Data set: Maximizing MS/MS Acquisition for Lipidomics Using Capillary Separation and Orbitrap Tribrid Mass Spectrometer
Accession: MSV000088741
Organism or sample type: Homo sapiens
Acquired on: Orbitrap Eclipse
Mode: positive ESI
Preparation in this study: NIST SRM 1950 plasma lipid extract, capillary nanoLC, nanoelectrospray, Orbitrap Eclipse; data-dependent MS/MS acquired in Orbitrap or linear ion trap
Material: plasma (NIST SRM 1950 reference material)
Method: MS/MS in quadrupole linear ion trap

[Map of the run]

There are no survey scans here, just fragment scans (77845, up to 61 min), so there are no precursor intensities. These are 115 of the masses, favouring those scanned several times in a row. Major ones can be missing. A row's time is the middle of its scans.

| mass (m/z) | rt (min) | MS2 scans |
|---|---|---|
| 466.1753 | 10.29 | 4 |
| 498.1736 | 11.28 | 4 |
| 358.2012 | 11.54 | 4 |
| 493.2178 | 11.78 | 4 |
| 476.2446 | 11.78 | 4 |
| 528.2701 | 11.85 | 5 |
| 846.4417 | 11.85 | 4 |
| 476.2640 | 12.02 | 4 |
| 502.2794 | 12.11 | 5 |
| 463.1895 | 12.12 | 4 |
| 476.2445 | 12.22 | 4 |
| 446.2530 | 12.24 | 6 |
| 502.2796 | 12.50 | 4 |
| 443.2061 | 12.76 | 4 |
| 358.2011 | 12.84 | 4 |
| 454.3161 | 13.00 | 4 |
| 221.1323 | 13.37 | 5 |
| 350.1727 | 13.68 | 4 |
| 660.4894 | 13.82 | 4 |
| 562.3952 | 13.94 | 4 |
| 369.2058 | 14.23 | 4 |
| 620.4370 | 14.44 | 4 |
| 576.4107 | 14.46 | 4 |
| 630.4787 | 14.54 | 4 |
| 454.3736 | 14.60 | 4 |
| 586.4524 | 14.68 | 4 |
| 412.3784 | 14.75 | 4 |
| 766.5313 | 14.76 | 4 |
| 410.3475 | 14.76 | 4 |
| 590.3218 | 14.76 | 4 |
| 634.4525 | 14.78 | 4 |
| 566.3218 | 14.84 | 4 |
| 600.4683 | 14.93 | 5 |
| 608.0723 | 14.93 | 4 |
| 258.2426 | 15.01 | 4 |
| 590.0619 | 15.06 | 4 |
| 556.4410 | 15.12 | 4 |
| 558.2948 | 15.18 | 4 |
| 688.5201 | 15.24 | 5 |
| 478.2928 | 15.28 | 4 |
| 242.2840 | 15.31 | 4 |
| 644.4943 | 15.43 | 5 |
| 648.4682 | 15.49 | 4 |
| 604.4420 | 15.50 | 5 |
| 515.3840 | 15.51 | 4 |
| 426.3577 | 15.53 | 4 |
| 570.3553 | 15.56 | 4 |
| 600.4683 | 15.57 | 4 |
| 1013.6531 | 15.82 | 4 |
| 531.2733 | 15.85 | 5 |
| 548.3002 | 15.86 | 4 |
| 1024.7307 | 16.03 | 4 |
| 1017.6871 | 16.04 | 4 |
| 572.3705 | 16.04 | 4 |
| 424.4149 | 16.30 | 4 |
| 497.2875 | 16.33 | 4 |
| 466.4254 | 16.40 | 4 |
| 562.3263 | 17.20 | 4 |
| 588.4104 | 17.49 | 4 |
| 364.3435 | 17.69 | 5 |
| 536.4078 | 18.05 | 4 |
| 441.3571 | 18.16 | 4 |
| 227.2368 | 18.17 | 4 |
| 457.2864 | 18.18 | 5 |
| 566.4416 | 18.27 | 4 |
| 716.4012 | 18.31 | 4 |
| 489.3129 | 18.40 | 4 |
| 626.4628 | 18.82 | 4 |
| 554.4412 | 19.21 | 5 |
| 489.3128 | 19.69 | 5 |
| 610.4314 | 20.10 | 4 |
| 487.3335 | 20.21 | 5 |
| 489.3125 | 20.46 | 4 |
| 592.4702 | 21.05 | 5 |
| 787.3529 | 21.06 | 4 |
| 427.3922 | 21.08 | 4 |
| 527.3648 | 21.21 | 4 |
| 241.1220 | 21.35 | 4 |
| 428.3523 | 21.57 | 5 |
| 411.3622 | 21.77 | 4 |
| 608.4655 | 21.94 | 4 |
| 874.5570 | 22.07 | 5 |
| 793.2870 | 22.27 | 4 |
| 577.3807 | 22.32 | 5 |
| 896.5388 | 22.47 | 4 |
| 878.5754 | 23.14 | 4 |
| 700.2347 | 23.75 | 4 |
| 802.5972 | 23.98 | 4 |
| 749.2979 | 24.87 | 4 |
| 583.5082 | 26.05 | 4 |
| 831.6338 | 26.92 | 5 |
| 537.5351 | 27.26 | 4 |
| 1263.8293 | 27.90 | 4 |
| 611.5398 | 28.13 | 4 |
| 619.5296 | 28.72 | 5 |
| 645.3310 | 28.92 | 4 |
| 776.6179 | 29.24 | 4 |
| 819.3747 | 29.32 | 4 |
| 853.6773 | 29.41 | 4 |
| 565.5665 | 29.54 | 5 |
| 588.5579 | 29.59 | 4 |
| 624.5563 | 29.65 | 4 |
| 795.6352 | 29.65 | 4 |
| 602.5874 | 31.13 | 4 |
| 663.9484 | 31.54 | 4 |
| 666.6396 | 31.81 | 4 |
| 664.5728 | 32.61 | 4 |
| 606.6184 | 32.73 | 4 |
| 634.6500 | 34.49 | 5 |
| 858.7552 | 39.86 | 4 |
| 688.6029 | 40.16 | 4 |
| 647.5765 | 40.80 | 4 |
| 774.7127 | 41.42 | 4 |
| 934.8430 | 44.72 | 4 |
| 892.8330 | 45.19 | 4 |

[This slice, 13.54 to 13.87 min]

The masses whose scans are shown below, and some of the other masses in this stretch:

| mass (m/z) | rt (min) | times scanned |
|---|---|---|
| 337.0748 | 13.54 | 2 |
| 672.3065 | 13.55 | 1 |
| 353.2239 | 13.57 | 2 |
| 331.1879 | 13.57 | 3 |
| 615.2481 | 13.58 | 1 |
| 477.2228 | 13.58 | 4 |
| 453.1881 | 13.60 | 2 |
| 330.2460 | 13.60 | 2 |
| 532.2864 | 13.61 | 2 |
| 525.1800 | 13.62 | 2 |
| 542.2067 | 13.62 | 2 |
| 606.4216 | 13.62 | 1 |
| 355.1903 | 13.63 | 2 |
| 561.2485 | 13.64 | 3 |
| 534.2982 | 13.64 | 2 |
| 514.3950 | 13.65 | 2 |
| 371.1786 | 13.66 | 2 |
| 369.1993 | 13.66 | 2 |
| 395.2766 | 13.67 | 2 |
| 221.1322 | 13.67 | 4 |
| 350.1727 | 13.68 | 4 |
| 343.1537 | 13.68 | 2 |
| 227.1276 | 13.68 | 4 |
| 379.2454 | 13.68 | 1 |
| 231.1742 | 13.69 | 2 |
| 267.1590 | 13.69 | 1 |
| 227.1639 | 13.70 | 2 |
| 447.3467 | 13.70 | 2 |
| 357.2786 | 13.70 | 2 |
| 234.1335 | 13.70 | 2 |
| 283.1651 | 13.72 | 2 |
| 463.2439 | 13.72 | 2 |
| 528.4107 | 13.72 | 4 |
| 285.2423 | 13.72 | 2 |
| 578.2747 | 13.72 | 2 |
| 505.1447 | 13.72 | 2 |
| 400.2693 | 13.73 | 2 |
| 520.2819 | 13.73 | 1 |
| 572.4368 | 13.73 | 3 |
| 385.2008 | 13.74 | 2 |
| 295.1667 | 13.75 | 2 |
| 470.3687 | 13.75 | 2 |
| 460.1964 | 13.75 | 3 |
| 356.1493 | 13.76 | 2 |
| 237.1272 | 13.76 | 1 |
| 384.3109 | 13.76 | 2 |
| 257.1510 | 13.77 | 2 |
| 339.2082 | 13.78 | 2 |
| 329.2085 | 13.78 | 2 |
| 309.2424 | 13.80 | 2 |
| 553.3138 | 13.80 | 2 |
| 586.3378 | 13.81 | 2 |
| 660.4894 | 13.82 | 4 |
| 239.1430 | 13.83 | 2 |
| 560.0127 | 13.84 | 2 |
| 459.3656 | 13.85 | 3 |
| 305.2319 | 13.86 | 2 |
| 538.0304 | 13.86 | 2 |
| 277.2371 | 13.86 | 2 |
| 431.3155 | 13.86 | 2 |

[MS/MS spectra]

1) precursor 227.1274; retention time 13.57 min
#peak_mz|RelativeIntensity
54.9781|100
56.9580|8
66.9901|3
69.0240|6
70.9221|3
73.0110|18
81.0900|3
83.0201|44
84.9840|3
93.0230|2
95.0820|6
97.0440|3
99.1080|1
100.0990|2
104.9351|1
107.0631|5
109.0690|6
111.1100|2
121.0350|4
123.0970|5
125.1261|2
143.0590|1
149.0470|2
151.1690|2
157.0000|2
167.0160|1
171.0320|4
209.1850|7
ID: Ion formula probably C12H19O4+. This scan alone may not settle the call. Some main peaks are unassigned, so the spectrum may be mixed.

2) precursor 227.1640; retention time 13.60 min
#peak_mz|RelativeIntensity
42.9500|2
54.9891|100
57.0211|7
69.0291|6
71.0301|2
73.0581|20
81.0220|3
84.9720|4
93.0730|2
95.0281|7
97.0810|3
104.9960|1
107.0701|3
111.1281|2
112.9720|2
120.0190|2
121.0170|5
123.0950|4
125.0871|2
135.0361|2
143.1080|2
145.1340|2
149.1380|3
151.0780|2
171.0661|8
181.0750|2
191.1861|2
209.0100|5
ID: Ion formula probably C13H23O3+. This scan alone may not settle the call. Some main peaks are unassigned, so the spectrum may be mixed.

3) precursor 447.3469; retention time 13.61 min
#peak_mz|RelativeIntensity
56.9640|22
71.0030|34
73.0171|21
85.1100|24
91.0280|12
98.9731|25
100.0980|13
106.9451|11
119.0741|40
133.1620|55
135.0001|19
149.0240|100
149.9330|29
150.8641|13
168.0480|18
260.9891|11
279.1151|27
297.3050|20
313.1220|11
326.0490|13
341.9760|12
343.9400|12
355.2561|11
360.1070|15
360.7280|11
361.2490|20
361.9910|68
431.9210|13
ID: Ion formula probably C28H47O4+. Some main peaks are unassigned, so the spectrum may be mixed.

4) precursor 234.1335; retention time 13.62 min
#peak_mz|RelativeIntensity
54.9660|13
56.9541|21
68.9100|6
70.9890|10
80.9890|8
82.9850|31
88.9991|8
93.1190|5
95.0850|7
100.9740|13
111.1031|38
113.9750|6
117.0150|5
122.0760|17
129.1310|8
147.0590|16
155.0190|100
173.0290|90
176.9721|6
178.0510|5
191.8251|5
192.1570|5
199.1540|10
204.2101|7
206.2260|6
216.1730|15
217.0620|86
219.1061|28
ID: Ion formula probably C10H20NO5+. Some main peaks are unassigned, so the spectrum may be mixed.

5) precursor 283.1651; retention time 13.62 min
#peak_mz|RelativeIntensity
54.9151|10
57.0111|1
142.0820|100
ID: Ion formula probably C14H23N2O4+. This scan alone may not settle the call. Some main peaks are unassigned, so the spectrum may be mixed.

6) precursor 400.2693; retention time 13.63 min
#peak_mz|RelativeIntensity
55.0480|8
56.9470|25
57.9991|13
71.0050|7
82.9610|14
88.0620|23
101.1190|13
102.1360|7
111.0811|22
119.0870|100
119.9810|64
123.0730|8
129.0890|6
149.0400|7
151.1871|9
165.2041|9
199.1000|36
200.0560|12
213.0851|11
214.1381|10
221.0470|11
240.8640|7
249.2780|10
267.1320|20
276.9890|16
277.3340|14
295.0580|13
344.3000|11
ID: Ion formula probably C21H38NO6+.

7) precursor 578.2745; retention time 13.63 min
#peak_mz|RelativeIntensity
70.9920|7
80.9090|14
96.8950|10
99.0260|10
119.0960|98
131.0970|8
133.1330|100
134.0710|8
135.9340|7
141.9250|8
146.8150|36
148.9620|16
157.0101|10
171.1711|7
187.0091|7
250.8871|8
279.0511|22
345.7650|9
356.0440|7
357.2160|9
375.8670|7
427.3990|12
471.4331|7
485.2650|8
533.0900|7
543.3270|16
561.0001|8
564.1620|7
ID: Formula: undetermined. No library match.

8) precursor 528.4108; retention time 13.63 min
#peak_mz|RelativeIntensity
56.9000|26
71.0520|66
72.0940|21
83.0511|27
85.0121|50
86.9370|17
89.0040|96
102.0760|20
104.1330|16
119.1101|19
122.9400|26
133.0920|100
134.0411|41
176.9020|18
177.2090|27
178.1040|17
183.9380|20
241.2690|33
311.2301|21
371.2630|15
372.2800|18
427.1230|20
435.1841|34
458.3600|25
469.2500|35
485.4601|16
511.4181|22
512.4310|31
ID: The ion is C26H58NO9+. This scan alone may not settle the call. Some main peaks are unassigned, so the spectrum may be mixed.

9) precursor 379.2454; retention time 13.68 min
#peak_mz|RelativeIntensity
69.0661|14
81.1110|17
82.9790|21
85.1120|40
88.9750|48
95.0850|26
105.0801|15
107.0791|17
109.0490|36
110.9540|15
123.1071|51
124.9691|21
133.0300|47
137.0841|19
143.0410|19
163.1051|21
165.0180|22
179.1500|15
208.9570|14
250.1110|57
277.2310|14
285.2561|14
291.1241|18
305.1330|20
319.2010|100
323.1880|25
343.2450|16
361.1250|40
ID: Formula: undetermined. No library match.

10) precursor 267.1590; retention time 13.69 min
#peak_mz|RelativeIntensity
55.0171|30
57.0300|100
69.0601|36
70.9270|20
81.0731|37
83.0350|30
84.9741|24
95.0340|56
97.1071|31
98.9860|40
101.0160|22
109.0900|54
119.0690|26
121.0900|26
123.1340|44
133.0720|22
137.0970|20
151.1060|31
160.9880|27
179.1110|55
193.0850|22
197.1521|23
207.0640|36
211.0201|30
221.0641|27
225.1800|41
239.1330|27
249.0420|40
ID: Ion formula probably C15H23O4+. Some main peaks are unassigned, so the spectrum may be mixed.

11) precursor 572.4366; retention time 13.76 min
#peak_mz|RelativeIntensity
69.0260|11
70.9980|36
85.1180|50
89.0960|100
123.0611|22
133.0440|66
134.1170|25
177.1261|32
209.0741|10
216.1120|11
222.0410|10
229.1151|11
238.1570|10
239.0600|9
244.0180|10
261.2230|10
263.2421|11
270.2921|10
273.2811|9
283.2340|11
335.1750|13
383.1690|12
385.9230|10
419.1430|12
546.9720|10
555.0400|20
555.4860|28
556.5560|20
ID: The ion is C28H62NO10+. This scan alone may not settle the call. Some main peaks are unassigned, so the spectrum may be mixed.

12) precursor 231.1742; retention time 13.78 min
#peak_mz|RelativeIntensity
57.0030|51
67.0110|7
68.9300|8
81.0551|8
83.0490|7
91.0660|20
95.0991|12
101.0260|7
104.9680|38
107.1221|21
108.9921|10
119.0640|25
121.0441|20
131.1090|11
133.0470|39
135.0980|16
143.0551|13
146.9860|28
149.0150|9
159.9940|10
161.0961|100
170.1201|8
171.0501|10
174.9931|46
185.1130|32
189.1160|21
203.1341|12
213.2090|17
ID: Ion formula probably C16H23O+. Some main peaks are unassigned, so the spectrum may be mixed.

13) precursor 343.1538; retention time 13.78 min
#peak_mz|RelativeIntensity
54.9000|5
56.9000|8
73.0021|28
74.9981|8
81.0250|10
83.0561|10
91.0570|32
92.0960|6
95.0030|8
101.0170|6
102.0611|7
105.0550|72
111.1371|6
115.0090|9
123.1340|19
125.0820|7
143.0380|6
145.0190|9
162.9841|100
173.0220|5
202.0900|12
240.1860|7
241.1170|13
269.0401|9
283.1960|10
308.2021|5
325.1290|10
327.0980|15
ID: Ion formula probably C20H23O5+. Some main peaks are unassigned, so the spectrum may be mixed.

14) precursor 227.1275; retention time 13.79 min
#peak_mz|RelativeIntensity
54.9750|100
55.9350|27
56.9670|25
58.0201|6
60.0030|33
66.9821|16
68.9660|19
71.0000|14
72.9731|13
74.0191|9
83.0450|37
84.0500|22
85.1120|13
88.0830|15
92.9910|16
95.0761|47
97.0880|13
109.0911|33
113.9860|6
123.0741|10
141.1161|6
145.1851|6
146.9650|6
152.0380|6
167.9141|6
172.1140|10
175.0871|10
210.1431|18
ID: The ion is C12H19O4+. This scan alone may not settle the call. Some main peaks are unassigned, so the spectrum may be mixed.

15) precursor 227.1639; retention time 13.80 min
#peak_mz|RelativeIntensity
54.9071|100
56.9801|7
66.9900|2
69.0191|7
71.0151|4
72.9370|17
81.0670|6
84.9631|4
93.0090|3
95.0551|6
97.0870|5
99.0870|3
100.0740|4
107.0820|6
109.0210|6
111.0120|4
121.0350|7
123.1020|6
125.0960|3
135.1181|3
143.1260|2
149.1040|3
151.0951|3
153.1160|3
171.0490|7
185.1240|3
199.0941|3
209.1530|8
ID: Ion formula probably C13H23O3+. This scan alone may not settle the call. Some main peaks are unassigned, so the spectrum may be mixed.

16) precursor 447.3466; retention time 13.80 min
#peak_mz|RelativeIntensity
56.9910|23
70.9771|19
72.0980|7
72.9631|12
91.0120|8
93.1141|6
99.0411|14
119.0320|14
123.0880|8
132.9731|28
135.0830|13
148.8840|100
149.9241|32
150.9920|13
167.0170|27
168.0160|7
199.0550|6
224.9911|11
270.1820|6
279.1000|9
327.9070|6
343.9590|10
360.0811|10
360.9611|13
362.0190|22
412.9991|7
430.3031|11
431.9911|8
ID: Ion formula probably C28H47O4+. Some main peaks are unassigned, so the spectrum may be mixed.

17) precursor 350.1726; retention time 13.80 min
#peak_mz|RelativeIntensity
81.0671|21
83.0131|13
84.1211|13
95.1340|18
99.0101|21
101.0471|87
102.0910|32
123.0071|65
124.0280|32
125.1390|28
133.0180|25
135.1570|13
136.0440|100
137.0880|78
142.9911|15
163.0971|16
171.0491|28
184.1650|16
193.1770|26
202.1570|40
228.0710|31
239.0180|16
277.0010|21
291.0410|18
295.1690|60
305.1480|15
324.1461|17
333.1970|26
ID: Formula: undetermined. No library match.

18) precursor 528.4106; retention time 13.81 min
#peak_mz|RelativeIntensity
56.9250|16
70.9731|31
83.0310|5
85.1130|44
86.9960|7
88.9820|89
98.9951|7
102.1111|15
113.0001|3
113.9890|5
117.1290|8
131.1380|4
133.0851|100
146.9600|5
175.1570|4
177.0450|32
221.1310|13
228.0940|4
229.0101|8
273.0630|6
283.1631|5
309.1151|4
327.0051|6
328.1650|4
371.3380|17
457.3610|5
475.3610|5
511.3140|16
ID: The ion is C26H58NO9+. This scan alone may not settle the call. Some main peaks are unassigned, so the spectrum may be mixed.

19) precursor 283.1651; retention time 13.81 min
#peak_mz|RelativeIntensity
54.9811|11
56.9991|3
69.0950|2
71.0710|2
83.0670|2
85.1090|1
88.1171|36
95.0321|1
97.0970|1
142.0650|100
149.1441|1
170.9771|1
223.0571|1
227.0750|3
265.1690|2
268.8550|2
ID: Ion formula probably C14H23N2O4+. This scan alone may not settle the call. (p = 0.73).
Peak assignments: 142.0650 C10H8N+
Structure candidates for C7H11NO2 [2M+H]+, most likely first: 1-morpholin-4-ylprop-2-en-1-one, C=CC(=O)N1CCOCC1: 0.24; something else: 0.76

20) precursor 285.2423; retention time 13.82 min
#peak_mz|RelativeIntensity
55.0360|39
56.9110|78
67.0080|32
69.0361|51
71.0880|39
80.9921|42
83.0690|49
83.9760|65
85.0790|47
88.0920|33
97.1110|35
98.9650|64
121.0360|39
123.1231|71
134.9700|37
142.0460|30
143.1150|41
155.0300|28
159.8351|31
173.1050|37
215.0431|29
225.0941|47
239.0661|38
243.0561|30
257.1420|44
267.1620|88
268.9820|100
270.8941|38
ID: Ion formula probably C17H33O3+. Some main peaks are unassigned, so the spectrum may be mixed.

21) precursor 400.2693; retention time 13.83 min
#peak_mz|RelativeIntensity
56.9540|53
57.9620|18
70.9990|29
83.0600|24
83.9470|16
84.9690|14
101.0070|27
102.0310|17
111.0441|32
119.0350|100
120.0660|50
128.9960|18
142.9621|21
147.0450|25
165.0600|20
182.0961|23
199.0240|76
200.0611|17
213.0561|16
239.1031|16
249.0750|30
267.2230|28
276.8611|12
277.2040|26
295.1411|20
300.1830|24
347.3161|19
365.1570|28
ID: Ion formula probably C21H38NO6+.

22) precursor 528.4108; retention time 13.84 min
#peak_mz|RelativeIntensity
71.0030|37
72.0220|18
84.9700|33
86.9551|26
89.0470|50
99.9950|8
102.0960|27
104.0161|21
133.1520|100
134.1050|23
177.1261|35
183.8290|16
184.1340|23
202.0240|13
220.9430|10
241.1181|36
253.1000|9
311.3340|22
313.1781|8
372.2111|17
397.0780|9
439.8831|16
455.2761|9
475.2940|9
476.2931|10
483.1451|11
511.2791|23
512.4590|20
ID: The ion is C26H58NO9+. This scan alone may not settle the call. Some main peaks are unassigned, so the spectrum may be mixed.

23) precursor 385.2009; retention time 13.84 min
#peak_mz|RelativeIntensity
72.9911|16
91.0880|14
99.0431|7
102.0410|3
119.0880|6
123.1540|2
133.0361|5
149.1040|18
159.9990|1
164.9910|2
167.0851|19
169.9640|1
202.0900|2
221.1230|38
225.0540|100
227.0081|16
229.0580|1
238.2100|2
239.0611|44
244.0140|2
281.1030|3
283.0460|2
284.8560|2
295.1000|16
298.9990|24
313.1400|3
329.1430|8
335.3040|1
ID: Ion formula probably C23H29O5+. Some main peaks are unassigned, so the spectrum may be mixed.

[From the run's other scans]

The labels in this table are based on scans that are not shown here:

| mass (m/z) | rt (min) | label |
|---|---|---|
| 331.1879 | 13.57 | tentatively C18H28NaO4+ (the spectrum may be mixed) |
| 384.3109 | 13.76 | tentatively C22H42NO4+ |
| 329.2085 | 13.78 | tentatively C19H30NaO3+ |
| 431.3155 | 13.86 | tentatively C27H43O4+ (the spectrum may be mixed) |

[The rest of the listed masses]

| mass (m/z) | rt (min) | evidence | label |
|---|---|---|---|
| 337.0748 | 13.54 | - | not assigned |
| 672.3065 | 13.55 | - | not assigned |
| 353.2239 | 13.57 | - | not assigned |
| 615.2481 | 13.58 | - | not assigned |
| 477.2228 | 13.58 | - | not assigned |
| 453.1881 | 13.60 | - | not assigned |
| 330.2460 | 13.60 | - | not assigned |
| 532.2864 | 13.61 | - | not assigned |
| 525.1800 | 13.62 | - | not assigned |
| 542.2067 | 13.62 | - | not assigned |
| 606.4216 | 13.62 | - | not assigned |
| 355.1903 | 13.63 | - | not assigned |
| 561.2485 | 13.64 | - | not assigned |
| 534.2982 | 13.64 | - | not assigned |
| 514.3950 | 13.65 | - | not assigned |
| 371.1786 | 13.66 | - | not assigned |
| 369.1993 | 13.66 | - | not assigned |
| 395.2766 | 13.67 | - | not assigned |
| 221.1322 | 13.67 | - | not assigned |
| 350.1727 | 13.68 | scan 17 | not assigned |
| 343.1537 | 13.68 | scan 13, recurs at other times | tentatively C20H23O5+ (the spectrum may be mixed) (perhaps background, or a peak's tail) |
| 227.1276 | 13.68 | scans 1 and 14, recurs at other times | tentatively C12H19O4+ (the spectrum may be mixed) (perhaps background, or a peak's tail) |
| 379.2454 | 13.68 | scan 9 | not assigned |
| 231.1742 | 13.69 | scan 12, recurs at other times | tentatively C16H23O+ (the spectrum may be mixed) (perhaps background, or a peak's tail) |
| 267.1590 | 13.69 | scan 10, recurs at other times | tentatively C15H23O4+ (the spectrum may be mixed) (perhaps background, or a peak's tail) |
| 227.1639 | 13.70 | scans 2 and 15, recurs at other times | tentatively C13H23O3+ (the spectrum may be mixed) (perhaps background, or a peak's tail) |
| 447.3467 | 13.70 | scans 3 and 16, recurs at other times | tentatively C28H47O4+ (the spectrum may be mixed) (perhaps background, or a peak's tail) |
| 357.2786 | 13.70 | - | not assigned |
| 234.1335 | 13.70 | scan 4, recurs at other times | tentatively C10H20NO5+ (the spectrum may be mixed) (perhaps background, or a peak's tail) |
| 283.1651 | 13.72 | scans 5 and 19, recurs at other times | tentatively C14H23N2O4+ (the spectrum may be mixed) (perhaps background, or a peak's tail) |
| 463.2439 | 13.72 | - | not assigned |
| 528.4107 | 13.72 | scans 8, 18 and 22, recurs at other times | probably C26H58NO9+ (the spectrum may be mixed) (perhaps background, or a peak's tail) |
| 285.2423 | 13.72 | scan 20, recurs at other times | tentatively C17H33O3+ (the spectrum may be mixed) (perhaps background, or a peak's tail) |
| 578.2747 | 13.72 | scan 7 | not assigned |
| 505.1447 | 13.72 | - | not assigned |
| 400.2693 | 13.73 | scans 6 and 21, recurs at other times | tentatively C21H38NO6+ (perhaps background, or a peak's tail) |
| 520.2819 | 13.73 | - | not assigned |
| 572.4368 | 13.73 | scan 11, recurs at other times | probably C28H62NO10+ (the spectrum may be mixed) (perhaps background, or a peak's tail) |
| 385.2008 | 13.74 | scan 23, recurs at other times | tentatively C23H29O5+ (the spectrum may be mixed) (perhaps background, or a peak's tail) |
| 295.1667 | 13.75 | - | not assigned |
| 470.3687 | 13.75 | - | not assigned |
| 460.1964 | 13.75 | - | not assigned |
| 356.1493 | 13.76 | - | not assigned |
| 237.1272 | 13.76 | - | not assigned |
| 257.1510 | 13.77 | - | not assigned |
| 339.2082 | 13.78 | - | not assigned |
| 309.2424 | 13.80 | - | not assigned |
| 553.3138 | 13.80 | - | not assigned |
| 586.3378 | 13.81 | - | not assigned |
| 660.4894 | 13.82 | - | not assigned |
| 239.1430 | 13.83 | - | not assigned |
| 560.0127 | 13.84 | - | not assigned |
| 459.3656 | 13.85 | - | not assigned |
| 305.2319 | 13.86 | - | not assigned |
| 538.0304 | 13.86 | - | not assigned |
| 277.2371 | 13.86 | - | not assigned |